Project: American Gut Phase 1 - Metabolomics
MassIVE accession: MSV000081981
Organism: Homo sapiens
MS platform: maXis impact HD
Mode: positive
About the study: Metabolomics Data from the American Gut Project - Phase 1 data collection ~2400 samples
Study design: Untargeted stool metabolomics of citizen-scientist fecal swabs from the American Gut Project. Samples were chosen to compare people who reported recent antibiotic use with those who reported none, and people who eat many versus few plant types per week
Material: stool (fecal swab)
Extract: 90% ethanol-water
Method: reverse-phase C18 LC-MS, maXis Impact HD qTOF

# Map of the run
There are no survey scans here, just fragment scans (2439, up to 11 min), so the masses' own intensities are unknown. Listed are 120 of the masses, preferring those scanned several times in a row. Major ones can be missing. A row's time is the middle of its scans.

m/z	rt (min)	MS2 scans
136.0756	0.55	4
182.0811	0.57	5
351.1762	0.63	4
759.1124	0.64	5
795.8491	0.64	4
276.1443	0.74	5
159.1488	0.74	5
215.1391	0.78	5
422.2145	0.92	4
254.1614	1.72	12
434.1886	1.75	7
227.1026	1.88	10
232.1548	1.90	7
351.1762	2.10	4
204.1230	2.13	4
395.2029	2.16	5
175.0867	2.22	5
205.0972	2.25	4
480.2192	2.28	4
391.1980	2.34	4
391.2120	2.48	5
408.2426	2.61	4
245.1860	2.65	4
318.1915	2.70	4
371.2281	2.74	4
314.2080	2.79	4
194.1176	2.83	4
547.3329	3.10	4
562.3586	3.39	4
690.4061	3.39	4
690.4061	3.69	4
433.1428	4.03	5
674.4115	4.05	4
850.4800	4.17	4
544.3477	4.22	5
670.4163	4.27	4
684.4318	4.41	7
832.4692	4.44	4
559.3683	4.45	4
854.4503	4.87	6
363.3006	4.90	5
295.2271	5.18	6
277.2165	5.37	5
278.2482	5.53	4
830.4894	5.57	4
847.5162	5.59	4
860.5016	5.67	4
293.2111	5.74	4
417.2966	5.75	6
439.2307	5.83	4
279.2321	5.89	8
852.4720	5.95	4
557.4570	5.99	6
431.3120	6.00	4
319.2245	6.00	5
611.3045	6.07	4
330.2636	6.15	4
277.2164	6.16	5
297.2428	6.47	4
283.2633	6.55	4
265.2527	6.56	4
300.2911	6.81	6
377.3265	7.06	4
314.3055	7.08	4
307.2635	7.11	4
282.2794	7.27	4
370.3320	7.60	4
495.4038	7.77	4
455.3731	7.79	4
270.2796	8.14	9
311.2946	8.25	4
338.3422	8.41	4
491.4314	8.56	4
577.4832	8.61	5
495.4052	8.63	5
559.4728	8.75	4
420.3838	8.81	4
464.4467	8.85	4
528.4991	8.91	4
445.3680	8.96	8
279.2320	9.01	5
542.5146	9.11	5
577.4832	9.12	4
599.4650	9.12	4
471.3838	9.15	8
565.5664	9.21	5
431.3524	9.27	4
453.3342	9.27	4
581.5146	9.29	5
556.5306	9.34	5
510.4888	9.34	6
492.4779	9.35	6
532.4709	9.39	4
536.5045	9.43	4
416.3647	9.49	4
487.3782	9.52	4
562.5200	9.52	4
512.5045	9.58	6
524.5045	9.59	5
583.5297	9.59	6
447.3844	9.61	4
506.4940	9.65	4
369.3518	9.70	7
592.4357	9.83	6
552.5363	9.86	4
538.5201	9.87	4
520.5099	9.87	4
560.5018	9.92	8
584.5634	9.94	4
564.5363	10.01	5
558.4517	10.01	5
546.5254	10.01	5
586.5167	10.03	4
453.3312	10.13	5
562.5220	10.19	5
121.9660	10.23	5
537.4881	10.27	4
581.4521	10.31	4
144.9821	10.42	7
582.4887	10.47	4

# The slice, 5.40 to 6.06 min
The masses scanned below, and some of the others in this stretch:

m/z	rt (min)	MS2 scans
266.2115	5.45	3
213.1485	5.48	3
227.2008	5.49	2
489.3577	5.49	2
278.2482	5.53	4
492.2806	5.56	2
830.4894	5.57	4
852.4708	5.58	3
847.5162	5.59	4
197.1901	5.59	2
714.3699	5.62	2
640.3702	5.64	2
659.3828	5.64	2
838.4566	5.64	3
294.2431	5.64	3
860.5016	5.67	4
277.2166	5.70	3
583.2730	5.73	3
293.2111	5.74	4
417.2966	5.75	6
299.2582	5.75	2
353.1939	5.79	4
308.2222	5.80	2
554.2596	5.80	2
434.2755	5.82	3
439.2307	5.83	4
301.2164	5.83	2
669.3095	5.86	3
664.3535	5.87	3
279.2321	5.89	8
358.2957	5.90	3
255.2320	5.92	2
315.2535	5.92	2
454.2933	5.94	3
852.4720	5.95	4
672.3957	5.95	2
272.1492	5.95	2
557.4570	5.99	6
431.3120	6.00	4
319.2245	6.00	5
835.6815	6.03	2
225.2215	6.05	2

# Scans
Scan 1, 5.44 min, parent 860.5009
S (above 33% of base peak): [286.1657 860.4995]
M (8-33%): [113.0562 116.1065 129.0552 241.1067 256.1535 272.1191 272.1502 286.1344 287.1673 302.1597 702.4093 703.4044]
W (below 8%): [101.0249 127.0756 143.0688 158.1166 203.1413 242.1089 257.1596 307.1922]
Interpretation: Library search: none. No formula scored well. Small ions: 127.0756 C7H11O2+, 116.1065 C6H14NO+.

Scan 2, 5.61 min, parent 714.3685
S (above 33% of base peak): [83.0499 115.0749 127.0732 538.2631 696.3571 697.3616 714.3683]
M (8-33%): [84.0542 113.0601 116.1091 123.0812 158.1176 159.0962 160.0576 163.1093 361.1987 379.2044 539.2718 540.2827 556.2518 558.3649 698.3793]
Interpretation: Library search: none. No formula scored well. Mass differences fit H2O to 696.3571. Small ions: 158.1176 C8H16NO2+, 115.0749 C6H11O2+, 113.0601 C6H9O2+.

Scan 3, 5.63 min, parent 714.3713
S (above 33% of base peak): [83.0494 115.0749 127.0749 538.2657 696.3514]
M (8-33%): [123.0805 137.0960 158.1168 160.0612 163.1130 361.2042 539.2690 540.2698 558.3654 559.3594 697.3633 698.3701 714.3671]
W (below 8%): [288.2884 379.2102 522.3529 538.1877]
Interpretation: Ion C38H46F2N9O3+; neutral C38H45F2N9O3, RDBE 20; structure open.

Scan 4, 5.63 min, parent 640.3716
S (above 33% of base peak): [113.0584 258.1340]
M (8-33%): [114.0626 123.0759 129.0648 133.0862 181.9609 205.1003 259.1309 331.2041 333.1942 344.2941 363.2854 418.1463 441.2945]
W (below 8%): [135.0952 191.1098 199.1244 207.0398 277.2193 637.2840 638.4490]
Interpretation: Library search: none. No formula scored well. Small ions: 133.0862 C6H13O3+.

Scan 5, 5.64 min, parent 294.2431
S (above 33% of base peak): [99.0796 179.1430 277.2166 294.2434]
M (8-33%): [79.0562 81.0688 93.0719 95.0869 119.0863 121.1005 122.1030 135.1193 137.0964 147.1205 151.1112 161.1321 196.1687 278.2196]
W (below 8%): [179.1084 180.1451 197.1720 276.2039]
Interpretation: Peaks explained: 277.2166 C18H29O2+, 179.1430 C12H19O+. Composition C18H32NO2+; not identified further. Confidence 1.00.

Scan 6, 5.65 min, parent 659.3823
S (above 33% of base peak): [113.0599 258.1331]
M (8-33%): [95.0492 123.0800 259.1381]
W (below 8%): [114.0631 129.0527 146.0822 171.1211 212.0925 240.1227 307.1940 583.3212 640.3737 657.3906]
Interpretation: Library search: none. No formula scored well. Small ions: 123.0800 C8H11O+, 113.0599 C6H9O2+, 95.0492 C6H7O+.

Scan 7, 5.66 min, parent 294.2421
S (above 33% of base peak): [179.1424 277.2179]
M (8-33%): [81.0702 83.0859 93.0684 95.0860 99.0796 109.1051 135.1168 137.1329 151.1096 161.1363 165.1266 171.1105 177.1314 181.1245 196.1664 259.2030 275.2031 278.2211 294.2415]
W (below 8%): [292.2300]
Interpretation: Best ion formula, uncertain: C18H32NO2+.

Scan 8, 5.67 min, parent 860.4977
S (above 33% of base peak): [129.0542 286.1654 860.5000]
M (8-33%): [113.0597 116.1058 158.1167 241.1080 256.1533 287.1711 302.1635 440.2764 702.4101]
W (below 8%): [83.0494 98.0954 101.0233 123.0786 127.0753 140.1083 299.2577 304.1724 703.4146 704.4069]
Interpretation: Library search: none. No formula scored well. Small ions: 129.0542 C6H9O3+, 127.0753 C7H11O2+, 113.0597 C6H9O2+, 101.0233 C4H5O3+, 83.0494 C5H7O+.

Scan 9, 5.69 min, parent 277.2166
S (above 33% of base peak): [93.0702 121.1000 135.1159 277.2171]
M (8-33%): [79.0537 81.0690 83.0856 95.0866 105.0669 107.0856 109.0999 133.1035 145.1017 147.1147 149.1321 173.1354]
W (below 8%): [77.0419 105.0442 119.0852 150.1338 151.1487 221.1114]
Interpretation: Fragment formulas: 135.1159 C10H15+, 93.0702 C7H9+. Composition C18H29O2+; not identified further. Confidence 0.99.

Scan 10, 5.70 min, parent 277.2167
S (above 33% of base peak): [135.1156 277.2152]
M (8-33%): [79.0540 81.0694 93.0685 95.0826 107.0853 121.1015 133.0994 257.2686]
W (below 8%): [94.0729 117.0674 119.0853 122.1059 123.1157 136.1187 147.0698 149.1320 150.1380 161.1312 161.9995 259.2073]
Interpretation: Fragments: 135.1156 C10H15+, 121.1015 C9H13+. Composition C18H29O2+; not identified further. Confidence 0.99.

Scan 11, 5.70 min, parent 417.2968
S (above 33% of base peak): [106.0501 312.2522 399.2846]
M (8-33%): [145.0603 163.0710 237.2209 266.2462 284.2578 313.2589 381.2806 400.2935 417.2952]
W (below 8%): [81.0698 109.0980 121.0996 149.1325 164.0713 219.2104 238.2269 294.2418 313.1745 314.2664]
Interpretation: Fragments: 399.2846 C21H39N2O5+, 312.2522 C18H34NO3+, 145.0603 C5H9N2O3+, 106.0501 C3H8NO3+. C21H41N2O6+; most likely C21H40N2O6 as [M+H]+. No structure assigned. Confidence 0.98. Likely class: Carboxylic acids and derivatives.
Candidates for C21H40N2O6 [M+H]+, with the chance of each: CCCCCCCCCCCCCC(O)CC(=O)NCC(=O)NC(CO)C(=O)O (in silico) 0.20 | CC(C)CCCCCCCCCCC(O)CC(=O)NCC(=O)NC(CO)C(=O)O (in silico) 0.04 | not listed 0.76

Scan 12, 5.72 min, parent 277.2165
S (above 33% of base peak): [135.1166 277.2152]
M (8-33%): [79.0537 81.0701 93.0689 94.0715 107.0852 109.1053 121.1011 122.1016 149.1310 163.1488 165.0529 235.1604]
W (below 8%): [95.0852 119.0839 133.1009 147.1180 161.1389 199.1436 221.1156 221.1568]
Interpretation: Composition C18H29O2+; not identified further. Confidence 1.00.

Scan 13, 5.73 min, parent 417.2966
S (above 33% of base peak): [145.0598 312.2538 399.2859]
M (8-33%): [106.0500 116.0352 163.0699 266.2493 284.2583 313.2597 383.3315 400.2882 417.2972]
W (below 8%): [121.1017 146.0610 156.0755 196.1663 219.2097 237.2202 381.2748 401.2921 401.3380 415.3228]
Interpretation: Assigned product ions: 399.2859 C21H39N2O5+, 381.2748 C21H37N2O4+, 312.2538 C18H34NO3+, 284.2583 C17H34NO2+, 145.0598 C5H9N2O3+, 106.0500 C3H8NO3+. C21H41N2O6+; most likely C21H40N2O6 as [M+H]+. No structure assigned. Confidence 0.96. Likely class: Carboxylic acids and derivatives.
Candidates for C21H40N2O6 [M+H]+, with the chance of each: CCCCCCCCCCCCCC(O)CC(=O)NCC(=O)NC(CO)C(=O)O (in silico) 0.20 | CC(C)CCCCCCCCCCC(O)CC(=O)NCC(=O)NC(CO)C(=O)O (in silico) 0.04 | not listed 0.76

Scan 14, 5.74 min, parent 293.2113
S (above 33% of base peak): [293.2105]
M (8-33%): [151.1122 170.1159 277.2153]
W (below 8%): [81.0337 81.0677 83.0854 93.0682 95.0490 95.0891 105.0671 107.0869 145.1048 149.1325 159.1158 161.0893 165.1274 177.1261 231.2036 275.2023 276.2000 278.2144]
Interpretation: Composition C18H29O3+; not identified further. Confidence 0.99.

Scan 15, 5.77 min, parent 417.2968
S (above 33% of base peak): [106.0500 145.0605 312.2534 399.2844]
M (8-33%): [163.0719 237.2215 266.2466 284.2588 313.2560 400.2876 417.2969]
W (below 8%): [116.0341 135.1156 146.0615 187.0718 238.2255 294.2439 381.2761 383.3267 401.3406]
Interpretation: C21H41N2O6+; most likely C21H40N2O6 as [M+H]+. No structure assigned. Confidence 0.99. Likely class: Carboxylic acids and derivatives.
Candidates for C21H40N2O6 [M+H]+, with the chance of each: CCCCCCCCCCCCCC(O)CC(=O)NCC(=O)NC(CO)C(=O)O (in silico) 0.20 | CC(C)CCCCCCCCCCC(O)CC(=O)NCC(=O)NC(CO)C(=O)O (in silico) 0.04 | not listed 0.76

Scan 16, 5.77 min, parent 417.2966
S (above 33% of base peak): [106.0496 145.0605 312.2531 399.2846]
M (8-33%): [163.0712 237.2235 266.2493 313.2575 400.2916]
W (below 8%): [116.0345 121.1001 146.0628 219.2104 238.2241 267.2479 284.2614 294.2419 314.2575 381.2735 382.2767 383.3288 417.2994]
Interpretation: C21H41N2O6+; most likely C21H40N2O6 as [M+H]+. No structure assigned. Confidence 0.99. Likely class: Carboxylic acids and derivatives.
Candidates for C21H40N2O6 [M+H]+, with the chance of each: CCCCCCCCCCCCCC(O)CC(=O)NCC(=O)NC(CO)C(=O)O (in silico) 0.20 | CC(C)CCCCCCCCCCC(O)CC(=O)NCC(=O)NC(CO)C(=O)O (in silico) 0.04 | not listed 0.76

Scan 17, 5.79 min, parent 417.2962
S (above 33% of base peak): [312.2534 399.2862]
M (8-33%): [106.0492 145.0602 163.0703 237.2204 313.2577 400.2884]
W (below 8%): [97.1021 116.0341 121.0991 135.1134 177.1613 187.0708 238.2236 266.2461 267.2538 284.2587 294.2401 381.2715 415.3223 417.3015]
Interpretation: C21H41N2O6+; most likely C21H40N2O6 as [M+H]+. No structure assigned. Confidence 0.99. Likely class: Carboxylic acids and derivatives.
Candidates for C21H40N2O6 [M+H]+, with the chance of each: CCCCCCCCCCCCCC(O)CC(=O)NCC(=O)NC(CO)C(=O)O (in silico) 0.20 | CC(C)CCCCCCCCCCC(O)CC(=O)NCC(=O)NC(CO)C(=O)O (in silico) 0.04 | not listed 0.76

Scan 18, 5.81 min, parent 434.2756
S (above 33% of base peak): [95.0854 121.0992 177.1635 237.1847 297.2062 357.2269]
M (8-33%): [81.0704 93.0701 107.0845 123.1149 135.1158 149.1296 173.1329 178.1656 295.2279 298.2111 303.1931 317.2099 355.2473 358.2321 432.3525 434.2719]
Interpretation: Peaks explained: 357.2269 C19H33O6+, 297.2062 C17H29O4+, 177.1635 C13H21+. C21H40NO8+; most likely C21H36O8 as [M+NH4]+. No structure assigned. Confidence 0.96. Likely class: Carboxylic acids and derivatives.
Candidates for C21H36O8 [M+NH4]+, with the chance of each: [7-acetyloxy-4,4-bis(3-acetyloxypropyl)heptyl] acetate, CC(=O)OCCCC(CCCOC(C)=O)(CCCOC(C)=O)CCCOC(C)=O 0.07 | [(2S,3S,4R)-2,3,4-triacetyloxytridecyl] acetate, CCCCCCCCCC(OC(C)=O)C(OC(C)=O)C(COC(C)=O)OC(C)=O 0.05 | not listed 0.88

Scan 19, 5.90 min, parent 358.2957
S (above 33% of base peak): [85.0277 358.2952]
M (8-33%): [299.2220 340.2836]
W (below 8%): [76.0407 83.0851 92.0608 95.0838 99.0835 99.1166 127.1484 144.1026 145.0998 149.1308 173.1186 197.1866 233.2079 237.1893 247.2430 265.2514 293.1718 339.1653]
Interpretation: Fragment formulas: 299.2220 C17H31O4+, 85.0277 C4H5O2+. CAR 13:0, C20H39NO4, [M+H]+; acylcarnitine by its class-specific fragments.

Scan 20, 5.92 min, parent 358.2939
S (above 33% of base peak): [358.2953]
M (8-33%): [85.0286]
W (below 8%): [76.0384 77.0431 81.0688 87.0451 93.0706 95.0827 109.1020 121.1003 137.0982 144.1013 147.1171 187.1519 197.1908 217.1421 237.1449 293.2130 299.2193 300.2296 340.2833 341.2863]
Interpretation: CAR 13:0, C20H39NO4, [M+H]+; acylcarnitine by its class-specific fragments. The spectrum gives chain length, not branching or attachment site.

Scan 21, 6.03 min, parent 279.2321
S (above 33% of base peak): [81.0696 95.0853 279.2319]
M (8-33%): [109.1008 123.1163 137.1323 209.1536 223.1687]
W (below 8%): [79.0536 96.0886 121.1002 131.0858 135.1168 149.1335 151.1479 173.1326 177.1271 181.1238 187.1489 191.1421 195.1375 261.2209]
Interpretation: Assigned ions: 209.1536 C13H21O2+, 137.1323 C10H17+, 123.1163 C9H15+, 109.1008 C8H13+, 95.0853 C7H11+, 81.0696 C6H9+. Composition C18H31O2+; not identified further. Confidence 1.00. Likely class: Fatty Acyls.

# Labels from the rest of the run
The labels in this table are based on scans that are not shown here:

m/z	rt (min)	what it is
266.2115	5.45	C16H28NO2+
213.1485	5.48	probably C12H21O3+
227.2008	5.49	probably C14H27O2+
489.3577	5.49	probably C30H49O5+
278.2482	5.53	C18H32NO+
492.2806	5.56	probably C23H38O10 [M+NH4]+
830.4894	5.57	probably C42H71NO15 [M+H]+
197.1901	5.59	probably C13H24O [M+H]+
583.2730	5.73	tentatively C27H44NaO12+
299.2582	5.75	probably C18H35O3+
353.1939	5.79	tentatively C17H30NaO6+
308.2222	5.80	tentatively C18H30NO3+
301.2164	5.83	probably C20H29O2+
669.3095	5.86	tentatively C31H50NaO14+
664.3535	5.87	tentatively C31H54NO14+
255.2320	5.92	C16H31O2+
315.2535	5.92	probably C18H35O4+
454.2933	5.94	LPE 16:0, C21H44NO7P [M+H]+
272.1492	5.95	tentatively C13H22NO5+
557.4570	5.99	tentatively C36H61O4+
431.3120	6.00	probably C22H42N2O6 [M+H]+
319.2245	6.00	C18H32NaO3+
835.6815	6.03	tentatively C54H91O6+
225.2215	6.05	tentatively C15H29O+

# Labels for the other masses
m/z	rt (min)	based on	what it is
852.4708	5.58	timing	probably [M+Na]+ of the molecule that gives 830.4894 (C42H71NO15)
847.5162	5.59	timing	probably [M+NH4]+ of the molecule that gives 830.4894 (C42H71NO15)
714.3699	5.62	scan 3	C38H46F2N9O3+
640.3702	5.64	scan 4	no label
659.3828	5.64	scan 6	no label
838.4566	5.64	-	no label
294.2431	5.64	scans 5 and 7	C18H32NO2+
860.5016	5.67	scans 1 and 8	no label
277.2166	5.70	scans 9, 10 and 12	C18H29O2+
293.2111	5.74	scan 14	C18H29O3+
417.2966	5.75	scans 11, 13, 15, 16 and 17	probably C21H40N2O6 [M+H]+
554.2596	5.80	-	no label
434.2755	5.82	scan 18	probably C21H36O8 [M+NH4]+
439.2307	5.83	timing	probably [M+Na]+ of the molecule that gives 434.2755 (C21H36O8)
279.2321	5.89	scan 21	C18H31O2+
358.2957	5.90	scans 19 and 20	CAR 13:0, C20H39NO4 [M+H]+
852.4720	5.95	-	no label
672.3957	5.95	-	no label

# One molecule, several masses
- At 5.57 min, 3 masses probably come from one molecule, C42H71NO15: 830.4894 [M+H]+, 852.4708 [M+Na]+ and 847.5162 [M+NH4]+.
- At 5.82 min, 2 masses probably come from one molecule, C21H36O8: 434.2755 [M+NH4]+ and 439.2307 [M+Na]+.